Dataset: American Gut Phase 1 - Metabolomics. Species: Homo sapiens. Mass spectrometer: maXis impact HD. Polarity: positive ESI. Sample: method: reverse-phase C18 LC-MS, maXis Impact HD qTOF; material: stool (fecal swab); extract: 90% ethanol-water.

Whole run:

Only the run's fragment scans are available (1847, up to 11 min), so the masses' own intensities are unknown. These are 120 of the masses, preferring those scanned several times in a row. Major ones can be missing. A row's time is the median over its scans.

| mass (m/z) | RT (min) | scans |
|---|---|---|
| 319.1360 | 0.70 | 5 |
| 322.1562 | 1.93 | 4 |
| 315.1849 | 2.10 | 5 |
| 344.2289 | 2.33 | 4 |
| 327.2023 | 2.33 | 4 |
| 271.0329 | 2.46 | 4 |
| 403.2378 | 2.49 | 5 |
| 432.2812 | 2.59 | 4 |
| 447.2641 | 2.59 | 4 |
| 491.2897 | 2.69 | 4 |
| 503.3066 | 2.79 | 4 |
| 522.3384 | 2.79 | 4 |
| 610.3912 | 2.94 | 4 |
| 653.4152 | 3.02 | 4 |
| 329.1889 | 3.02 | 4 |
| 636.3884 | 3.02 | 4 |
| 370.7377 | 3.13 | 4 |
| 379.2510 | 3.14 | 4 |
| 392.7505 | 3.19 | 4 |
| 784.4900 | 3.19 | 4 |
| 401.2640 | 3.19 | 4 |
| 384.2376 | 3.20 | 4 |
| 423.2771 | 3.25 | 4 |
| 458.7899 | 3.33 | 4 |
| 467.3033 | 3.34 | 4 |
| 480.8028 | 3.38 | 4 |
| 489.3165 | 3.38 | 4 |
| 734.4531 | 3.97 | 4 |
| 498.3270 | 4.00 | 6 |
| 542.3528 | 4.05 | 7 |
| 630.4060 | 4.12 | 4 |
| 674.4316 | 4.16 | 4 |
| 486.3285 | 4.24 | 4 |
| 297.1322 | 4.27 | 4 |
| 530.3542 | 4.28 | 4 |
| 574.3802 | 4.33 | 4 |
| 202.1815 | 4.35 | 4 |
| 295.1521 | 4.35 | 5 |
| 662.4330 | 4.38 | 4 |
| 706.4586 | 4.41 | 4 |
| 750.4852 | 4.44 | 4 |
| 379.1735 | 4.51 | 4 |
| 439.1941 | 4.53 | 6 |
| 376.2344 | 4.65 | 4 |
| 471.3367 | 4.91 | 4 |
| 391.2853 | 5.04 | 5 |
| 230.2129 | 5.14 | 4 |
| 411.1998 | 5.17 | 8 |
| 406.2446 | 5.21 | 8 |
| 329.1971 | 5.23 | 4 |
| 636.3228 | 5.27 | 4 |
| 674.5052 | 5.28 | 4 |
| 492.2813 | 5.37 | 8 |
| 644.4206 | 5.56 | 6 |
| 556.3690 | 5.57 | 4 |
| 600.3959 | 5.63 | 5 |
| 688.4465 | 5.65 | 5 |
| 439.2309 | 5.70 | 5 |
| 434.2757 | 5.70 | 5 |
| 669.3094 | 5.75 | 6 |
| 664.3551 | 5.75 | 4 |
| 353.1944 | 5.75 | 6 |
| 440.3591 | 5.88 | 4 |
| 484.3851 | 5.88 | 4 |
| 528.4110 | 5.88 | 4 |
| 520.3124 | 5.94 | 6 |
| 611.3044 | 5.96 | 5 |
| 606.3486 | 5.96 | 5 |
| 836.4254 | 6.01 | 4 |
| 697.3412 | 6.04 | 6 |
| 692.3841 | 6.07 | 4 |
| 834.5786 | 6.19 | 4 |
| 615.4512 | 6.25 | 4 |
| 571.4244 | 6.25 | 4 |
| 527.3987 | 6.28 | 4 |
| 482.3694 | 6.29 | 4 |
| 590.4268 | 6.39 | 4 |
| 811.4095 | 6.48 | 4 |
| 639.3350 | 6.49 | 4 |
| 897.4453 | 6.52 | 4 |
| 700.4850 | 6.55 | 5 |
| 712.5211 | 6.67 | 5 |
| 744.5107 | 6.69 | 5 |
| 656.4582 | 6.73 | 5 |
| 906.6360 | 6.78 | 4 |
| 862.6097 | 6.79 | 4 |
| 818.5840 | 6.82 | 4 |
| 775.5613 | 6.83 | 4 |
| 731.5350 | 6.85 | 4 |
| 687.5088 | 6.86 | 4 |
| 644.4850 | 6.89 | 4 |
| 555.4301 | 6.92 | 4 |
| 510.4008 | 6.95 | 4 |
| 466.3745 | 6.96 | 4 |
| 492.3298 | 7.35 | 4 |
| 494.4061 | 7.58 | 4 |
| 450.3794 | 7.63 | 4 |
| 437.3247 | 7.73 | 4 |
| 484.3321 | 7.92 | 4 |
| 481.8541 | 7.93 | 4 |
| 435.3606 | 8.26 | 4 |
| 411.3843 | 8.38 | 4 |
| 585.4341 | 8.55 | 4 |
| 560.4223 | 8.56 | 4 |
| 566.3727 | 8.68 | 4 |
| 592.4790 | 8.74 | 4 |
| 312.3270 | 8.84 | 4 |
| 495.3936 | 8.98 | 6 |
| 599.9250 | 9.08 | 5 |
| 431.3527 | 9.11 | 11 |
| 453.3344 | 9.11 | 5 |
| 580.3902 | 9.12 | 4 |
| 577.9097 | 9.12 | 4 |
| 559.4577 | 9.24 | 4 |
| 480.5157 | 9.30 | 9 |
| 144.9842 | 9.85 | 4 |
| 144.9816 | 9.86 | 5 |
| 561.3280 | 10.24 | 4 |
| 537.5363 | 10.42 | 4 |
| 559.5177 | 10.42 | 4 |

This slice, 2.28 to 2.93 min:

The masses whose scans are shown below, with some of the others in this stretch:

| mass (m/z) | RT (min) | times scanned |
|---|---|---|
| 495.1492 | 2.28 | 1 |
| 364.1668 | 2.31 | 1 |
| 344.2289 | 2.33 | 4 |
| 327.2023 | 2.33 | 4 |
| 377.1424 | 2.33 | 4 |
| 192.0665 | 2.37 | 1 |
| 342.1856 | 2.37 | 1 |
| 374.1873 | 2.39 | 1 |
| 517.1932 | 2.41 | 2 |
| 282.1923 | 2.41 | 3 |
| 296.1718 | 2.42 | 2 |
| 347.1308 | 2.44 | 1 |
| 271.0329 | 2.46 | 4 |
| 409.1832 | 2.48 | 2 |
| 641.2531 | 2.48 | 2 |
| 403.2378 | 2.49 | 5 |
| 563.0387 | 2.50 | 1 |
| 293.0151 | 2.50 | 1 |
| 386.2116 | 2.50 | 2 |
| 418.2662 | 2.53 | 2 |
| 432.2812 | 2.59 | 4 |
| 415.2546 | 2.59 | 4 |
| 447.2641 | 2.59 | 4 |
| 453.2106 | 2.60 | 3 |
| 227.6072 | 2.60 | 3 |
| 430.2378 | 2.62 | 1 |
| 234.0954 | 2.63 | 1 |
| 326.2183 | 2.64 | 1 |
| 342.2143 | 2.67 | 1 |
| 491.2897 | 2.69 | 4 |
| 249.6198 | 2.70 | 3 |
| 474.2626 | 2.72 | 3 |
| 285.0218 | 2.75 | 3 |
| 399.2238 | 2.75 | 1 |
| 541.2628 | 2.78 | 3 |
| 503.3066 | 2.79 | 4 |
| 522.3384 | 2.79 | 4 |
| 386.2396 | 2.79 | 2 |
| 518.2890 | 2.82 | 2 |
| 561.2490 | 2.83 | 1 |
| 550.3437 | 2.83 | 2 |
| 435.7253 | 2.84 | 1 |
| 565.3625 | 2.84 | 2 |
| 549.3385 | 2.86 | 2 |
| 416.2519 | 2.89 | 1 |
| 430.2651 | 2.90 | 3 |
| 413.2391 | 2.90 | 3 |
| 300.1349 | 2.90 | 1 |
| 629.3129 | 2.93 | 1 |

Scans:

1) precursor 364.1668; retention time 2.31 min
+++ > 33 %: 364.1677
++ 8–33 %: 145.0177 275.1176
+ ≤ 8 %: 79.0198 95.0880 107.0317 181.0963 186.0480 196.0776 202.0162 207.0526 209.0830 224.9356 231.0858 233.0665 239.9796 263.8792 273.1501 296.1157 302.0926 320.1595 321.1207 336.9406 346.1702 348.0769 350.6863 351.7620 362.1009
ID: Ion formula probably C21H22N3O3+. A better scan would help confirm this.

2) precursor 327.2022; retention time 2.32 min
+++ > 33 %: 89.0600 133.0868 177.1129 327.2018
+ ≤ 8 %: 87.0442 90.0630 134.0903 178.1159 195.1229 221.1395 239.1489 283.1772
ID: The ion is C14H31O8+. A better scan would help confirm this.

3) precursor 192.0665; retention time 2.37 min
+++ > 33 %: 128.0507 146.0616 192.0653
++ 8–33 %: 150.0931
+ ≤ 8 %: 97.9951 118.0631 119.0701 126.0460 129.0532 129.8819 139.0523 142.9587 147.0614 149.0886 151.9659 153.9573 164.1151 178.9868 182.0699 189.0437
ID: The ion is C10H10NO3+. A better scan would help confirm this.

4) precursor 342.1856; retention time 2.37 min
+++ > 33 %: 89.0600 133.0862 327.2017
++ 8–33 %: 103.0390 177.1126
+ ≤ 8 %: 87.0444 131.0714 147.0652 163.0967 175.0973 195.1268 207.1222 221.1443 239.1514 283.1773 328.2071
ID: Reads as magnesium adduct ion (MgC18H28N3S+).

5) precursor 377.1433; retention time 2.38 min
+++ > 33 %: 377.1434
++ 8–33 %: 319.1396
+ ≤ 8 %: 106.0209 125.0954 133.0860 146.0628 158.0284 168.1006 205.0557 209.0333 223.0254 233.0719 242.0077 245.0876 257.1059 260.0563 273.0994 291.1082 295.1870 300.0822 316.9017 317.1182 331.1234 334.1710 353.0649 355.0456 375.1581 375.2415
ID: Ion formula probably C14H26NaO10+. A better scan would help confirm this.
Peak assignments:
  125.0954: C8H13O+
  245.0876: C7H17O9+ (C7H9NaO lost)
  291.1082: C12H19O8+
  317.1182: C12H22NaO8+ (C2H4O2 lost)
  319.1396: C14H23O8+
  377.1434: C14H26NaO10+ (precursor)

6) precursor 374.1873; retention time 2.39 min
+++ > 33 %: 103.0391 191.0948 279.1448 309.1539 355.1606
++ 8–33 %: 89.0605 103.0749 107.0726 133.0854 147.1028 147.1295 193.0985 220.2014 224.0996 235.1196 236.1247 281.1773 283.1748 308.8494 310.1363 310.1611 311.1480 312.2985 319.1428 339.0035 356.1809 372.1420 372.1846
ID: Ion formula probably C20H25FN3O3+.

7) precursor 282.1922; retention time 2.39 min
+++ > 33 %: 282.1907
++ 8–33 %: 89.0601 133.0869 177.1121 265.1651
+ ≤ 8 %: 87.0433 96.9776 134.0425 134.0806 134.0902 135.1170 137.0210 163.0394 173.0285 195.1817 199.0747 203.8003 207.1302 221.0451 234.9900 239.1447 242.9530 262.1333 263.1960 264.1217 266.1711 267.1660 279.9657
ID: The ion is C12H28NO6+. A better scan would help confirm this.
Peak assignments:
  87.0433: C4H7O2+
  89.0601: C4H9O2+ (C8H19NO4 lost)
  134.0806: C5H12NO3+ (C7H16O3 lost)
  135.1170: C10H15+
  265.1651: C12H25O6+ (NH3 lost)
  282.1907: C12H28NO6+ (precursor)

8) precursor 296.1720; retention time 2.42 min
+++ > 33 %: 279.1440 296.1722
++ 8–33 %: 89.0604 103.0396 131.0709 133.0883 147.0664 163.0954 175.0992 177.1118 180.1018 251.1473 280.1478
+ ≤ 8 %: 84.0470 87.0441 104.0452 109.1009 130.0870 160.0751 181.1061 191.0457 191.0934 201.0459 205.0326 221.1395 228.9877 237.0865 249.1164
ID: Mass differences fit NH3 to 279.1440. By mass alone: 131.0709 C6H11O3+, 109.1009 C8H13+, 103.0396 C4H7O3+, 89.0604 C4H9O2+, 87.0441 C4H7O2+. Possible markers: 89.0604 (polyethylene glycol unit).

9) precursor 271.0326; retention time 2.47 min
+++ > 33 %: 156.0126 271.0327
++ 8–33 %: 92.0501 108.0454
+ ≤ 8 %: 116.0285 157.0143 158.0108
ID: [M+H]+ of sulfamethizole (C9H10N4O2S2); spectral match. Cc1nnc(NS(=O)(=O)c2ccc(N)cc2)s1.
Peak assignments:
  92.0501: C6H6N+ (piece *c1ccc(N)cc1)
  271.0327: C9H11N4O2S2+ (precursor)

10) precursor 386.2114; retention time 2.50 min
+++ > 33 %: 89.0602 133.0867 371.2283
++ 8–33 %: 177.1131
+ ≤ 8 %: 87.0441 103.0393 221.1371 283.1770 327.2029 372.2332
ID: Reads as magnesium adduct ion (MgC13H34N2O9+). A better scan would help confirm this.

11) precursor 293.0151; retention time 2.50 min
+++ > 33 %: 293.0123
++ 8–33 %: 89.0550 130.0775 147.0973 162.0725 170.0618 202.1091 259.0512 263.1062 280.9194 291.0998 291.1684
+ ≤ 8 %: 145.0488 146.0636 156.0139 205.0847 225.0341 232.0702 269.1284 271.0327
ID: Appears at about the same time as scan 9, and together they fit one molecule, C9H10N4O2S2, as [M+H]+ there and [M+Na]+ here. So this ion is probably C9H10N4NaO2S2+.

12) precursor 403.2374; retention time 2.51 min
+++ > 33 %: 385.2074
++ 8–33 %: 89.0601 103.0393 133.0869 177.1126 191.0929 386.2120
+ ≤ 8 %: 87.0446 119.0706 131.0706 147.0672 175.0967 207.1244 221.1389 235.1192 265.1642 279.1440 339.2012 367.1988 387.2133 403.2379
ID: Reads as magnesium adduct ion (MgC14H36N4O6Na+).

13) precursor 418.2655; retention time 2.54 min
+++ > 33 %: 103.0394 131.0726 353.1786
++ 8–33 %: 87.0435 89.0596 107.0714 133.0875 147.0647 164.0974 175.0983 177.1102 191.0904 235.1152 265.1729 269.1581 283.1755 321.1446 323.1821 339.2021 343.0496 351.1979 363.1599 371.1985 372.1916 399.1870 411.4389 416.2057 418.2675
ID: By mass alone: 103.0394 C4H7O3+, 89.0596 C4H9O2+, 87.0435 C4H7O2+. Possible markers: 89.0596 (polyethylene glycol unit).

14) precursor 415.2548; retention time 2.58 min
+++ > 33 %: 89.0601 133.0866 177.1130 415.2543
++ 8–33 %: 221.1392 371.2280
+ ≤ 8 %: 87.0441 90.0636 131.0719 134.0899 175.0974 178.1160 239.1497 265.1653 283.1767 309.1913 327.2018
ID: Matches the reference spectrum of Nonaethylene glycol. Formula C18H38O10, ion [M+H]+, structure OCCOCCOCCOCCOCCOCCOCCOCCOCCO.
Peak assignments:
  87.0441: C4H7O2+
  89.0601: C4H9O2+ (piece *CCOCCO)
  221.1392: C10H21O5+ (piece *CCOCCOCCOCCOCCO)
  239.1497: C10H23O6+ (piece *OCCOCCOCCOCCOCCO)
  265.1653: C12H25O6+ (piece *CCOCCOCCOCCOCCOCCO)
  309.1913: C14H29O7+ (piece *CCOCCOCCOCCOCCOCCOCCO)
  327.2018: C14H31O8+ (piece *OCCOCCOCCOCCOCCOCCOCCO)
  371.2280: C16H35O9+ (C2H4O lost)
  415.2543: C18H39O10+ (precursor)

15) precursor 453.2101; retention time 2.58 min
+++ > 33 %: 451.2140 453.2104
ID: Appears at about the same time as scan 14, and the two masses fit one molecule, C18H38O10, as [M+H]+ there and [M+K]+ here. That would make the ion C18H38KO10+.

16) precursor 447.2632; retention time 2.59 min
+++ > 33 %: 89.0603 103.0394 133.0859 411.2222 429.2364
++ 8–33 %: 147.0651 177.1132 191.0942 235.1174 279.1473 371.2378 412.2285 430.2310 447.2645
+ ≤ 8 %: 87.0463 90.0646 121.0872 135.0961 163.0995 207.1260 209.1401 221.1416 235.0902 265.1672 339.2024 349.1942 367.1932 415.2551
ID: By mass alone: 103.0394 C4H7O3+, 89.0603 C4H9O2+. Possible markers: 89.0603 (polyethylene glycol unit).

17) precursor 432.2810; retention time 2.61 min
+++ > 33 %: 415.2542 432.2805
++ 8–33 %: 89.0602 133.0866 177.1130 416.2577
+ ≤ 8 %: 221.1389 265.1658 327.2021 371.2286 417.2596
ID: Elutes with scan 14, and together they fit one molecule, C18H38O10, as [M+H]+ there and [M+NH4]+ here. [M+NH4]+ of C18H38O10, probably Nonaethylene glycol, OCCOCCOCCOCCOCCOCCOCCOCCOCCO.
Peak assignments:
  89.0602: C4H9O2+ (piece *CCOCCO)
  221.1389: C10H21O5+ (piece *CCOCCOCCOCCOCCO)
  415.2542: C18H39O10+ (NH3 lost)
  432.2805: C18H42NO10+ (precursor)
Possible structures for C18H38O10 [M+NH4]+ (probability):
  Nonaethylene glycol, OCCOCCOCCOCCOCCOCCOCCOCCOCCO, p=87%
  not listed, p=13%

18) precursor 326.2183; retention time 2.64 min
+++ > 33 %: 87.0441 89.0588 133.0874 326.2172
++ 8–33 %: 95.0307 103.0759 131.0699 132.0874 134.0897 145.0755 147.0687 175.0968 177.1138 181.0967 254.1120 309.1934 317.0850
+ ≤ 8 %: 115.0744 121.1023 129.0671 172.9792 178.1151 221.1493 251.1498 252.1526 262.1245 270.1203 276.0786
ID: Ion formula probably C14H32NO7+. A better scan would help confirm this.

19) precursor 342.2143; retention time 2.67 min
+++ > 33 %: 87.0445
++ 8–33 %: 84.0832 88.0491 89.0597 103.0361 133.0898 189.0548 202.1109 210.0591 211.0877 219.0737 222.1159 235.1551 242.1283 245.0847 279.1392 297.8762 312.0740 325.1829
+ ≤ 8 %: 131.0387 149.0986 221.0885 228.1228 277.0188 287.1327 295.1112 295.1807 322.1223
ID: By mass alone: 89.0597 C4H9O2+, 87.0445 C4H7O2+. Possible markers: 89.0597 (polyethylene glycol unit).

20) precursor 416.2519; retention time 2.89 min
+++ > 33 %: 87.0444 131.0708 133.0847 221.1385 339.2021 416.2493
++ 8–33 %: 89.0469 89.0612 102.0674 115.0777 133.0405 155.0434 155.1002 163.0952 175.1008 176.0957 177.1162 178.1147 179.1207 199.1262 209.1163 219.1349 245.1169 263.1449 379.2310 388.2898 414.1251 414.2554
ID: Ion formula probably C17H38NO10+. A better scan would help confirm this.
Peak assignments:
  87.0444: C4H7O2+
  131.0708: C6H11O3+
  163.0952: C7H15O4+
  209.1163: C12H17O3+
  221.1385: C10H21O5+ (C7H17NO5 lost)
  339.2021: C15H31O8+ (C2H7NO2 lost)
  416.2493: C17H38NO10+ (precursor)
Possible structures for C17H34O10 [M+NH4]+ (probability):
  O=COCCOCCOCCOCCOCCOCCOCCOCCO (in silico), p=10%
  not listed, p=90%

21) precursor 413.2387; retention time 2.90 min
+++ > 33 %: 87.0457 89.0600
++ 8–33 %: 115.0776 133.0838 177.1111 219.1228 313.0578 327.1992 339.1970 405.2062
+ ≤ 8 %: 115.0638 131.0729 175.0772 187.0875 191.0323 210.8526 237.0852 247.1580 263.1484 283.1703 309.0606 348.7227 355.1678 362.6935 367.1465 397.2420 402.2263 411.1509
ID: Ion formula probably C18H37O10+. Some main peaks are unassigned, so the spectrum may be mixed.

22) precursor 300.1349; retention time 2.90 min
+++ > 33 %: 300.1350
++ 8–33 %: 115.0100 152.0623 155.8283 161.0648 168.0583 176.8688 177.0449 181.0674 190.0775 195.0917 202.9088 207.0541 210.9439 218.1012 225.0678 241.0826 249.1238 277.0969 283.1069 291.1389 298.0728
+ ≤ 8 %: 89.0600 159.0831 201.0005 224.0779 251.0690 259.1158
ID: Ion formula probably C11H19ClN7O+. A better scan would help confirm this.

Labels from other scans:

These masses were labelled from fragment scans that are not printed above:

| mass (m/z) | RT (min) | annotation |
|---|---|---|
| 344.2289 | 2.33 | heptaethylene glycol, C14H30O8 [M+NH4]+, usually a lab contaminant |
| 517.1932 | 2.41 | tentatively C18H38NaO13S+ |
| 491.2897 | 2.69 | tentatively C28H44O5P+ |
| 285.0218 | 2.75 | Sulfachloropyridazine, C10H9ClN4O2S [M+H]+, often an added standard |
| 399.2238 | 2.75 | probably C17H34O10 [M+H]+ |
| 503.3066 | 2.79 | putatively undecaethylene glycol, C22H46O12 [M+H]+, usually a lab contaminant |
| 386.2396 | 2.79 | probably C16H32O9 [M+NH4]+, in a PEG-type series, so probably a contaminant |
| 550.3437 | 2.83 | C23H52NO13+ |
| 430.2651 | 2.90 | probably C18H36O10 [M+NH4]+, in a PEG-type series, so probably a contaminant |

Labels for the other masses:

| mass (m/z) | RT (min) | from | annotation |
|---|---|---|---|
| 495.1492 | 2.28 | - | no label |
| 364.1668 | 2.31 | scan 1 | tentatively C21H22N3O3+ |
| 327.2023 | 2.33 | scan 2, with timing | probably [M+H]+ of the molecule that gives 344.2289 (heptaethylene glycol), usually a lab contaminant |
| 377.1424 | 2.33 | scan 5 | tentatively C14H26NaO10+ |
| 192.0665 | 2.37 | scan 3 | probably C10H10NO3+ |
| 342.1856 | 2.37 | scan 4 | probably a magnesium adduct ion, in a PEG-type series, so probably a contaminant |
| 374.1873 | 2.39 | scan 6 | tentatively C20H25FN3O3+ |
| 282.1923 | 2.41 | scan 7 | probably C12H28NO6+ |
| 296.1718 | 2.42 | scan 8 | no label |
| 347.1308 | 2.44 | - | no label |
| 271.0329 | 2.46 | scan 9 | putatively sulfamethizole, C9H10N4O2S2 [M+H]+, often an added standard |
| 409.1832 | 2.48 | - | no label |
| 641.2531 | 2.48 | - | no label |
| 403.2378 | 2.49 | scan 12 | probably a magnesium adduct ion |
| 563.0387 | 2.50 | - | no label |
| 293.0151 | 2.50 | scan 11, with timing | probably [M+Na]+ of the molecule that gives 271.0329 (putatively sulfamethizole), often an added standard |
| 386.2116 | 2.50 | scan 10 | probably a magnesium adduct ion, in a PEG-type series, so probably a contaminant |
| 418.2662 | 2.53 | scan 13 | no label |
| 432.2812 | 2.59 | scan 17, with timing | probably [M+NH4]+ of the molecule that gives 415.2546 (putatively Nonaethylene glycol), usually a lab contaminant |
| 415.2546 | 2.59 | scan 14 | putatively Nonaethylene glycol, C18H38O10 [M+H]+, usually a lab contaminant |
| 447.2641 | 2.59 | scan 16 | no label |
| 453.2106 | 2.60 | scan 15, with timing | probably [M+K]+ of the molecule that gives 415.2546 (putatively Nonaethylene glycol), usually a lab contaminant |
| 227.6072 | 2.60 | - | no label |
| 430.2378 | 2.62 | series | likely an ethoxylated polymer, one of a series 44.026 Da apart in neutral mass |
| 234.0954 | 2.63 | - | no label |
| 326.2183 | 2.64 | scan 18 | tentatively C14H32NO7+ |
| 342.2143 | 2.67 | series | likely an ethoxylated polymer, one of a series 44.026 Da apart in neutral mass |
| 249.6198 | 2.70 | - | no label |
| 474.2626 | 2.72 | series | likely an ethoxylated polymer, one of a series 44.026 Da apart in neutral mass |
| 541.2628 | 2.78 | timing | probably [M+K]+ of the molecule that gives 503.3066 (putatively undecaethylene glycol), usually a lab contaminant |
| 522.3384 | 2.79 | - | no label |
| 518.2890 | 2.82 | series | likely an ethoxylated polymer, one of a series 44.026 Da apart in neutral mass |
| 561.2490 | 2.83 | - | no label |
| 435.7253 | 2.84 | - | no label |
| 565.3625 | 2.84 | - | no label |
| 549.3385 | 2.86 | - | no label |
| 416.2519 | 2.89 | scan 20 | tentatively C17H38NO10+ |
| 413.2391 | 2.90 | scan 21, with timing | probably [M+H]+ of the molecule that gives 430.2651 (C18H36O10), in a PEG-type series, so probably a contaminant |
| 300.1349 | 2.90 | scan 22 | tentatively C11H19ClN7O+ |
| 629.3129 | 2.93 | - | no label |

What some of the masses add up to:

- At 2.33 min, 2 masses probably come from one molecule, heptaethylene glycol (C14H30O8), usually a lab contaminant: 344.2289 [M+NH4]+ and 327.2023 [M+H]+.
- At 2.46 min, 2 masses probably come from one molecule, putatively sulfamethizole (C9H10N4O2S2), often an added standard: 271.0329 [M+H]+ and 293.0151 [M+Na]+.
- At 2.59 min, 3 masses probably come from one molecule, putatively Nonaethylene glycol (C18H38O10), usually a lab contaminant: 415.2546 [M+H]+, 432.2812 [M+NH4]+ and 453.2106 [M+K]+.
- At 2.79 min, 2 masses probably come from one molecule, putatively undecaethylene glycol (C22H46O12), usually a lab contaminant: 503.3066 [M+H]+ and 541.2628 [M+K]+.
- At 2.90 min, 2 masses probably come from one molecule, C18H36O10, in a PEG-type series, so probably a contaminant: 430.2651 [M+NH4]+ and 413.2391 [M+H]+.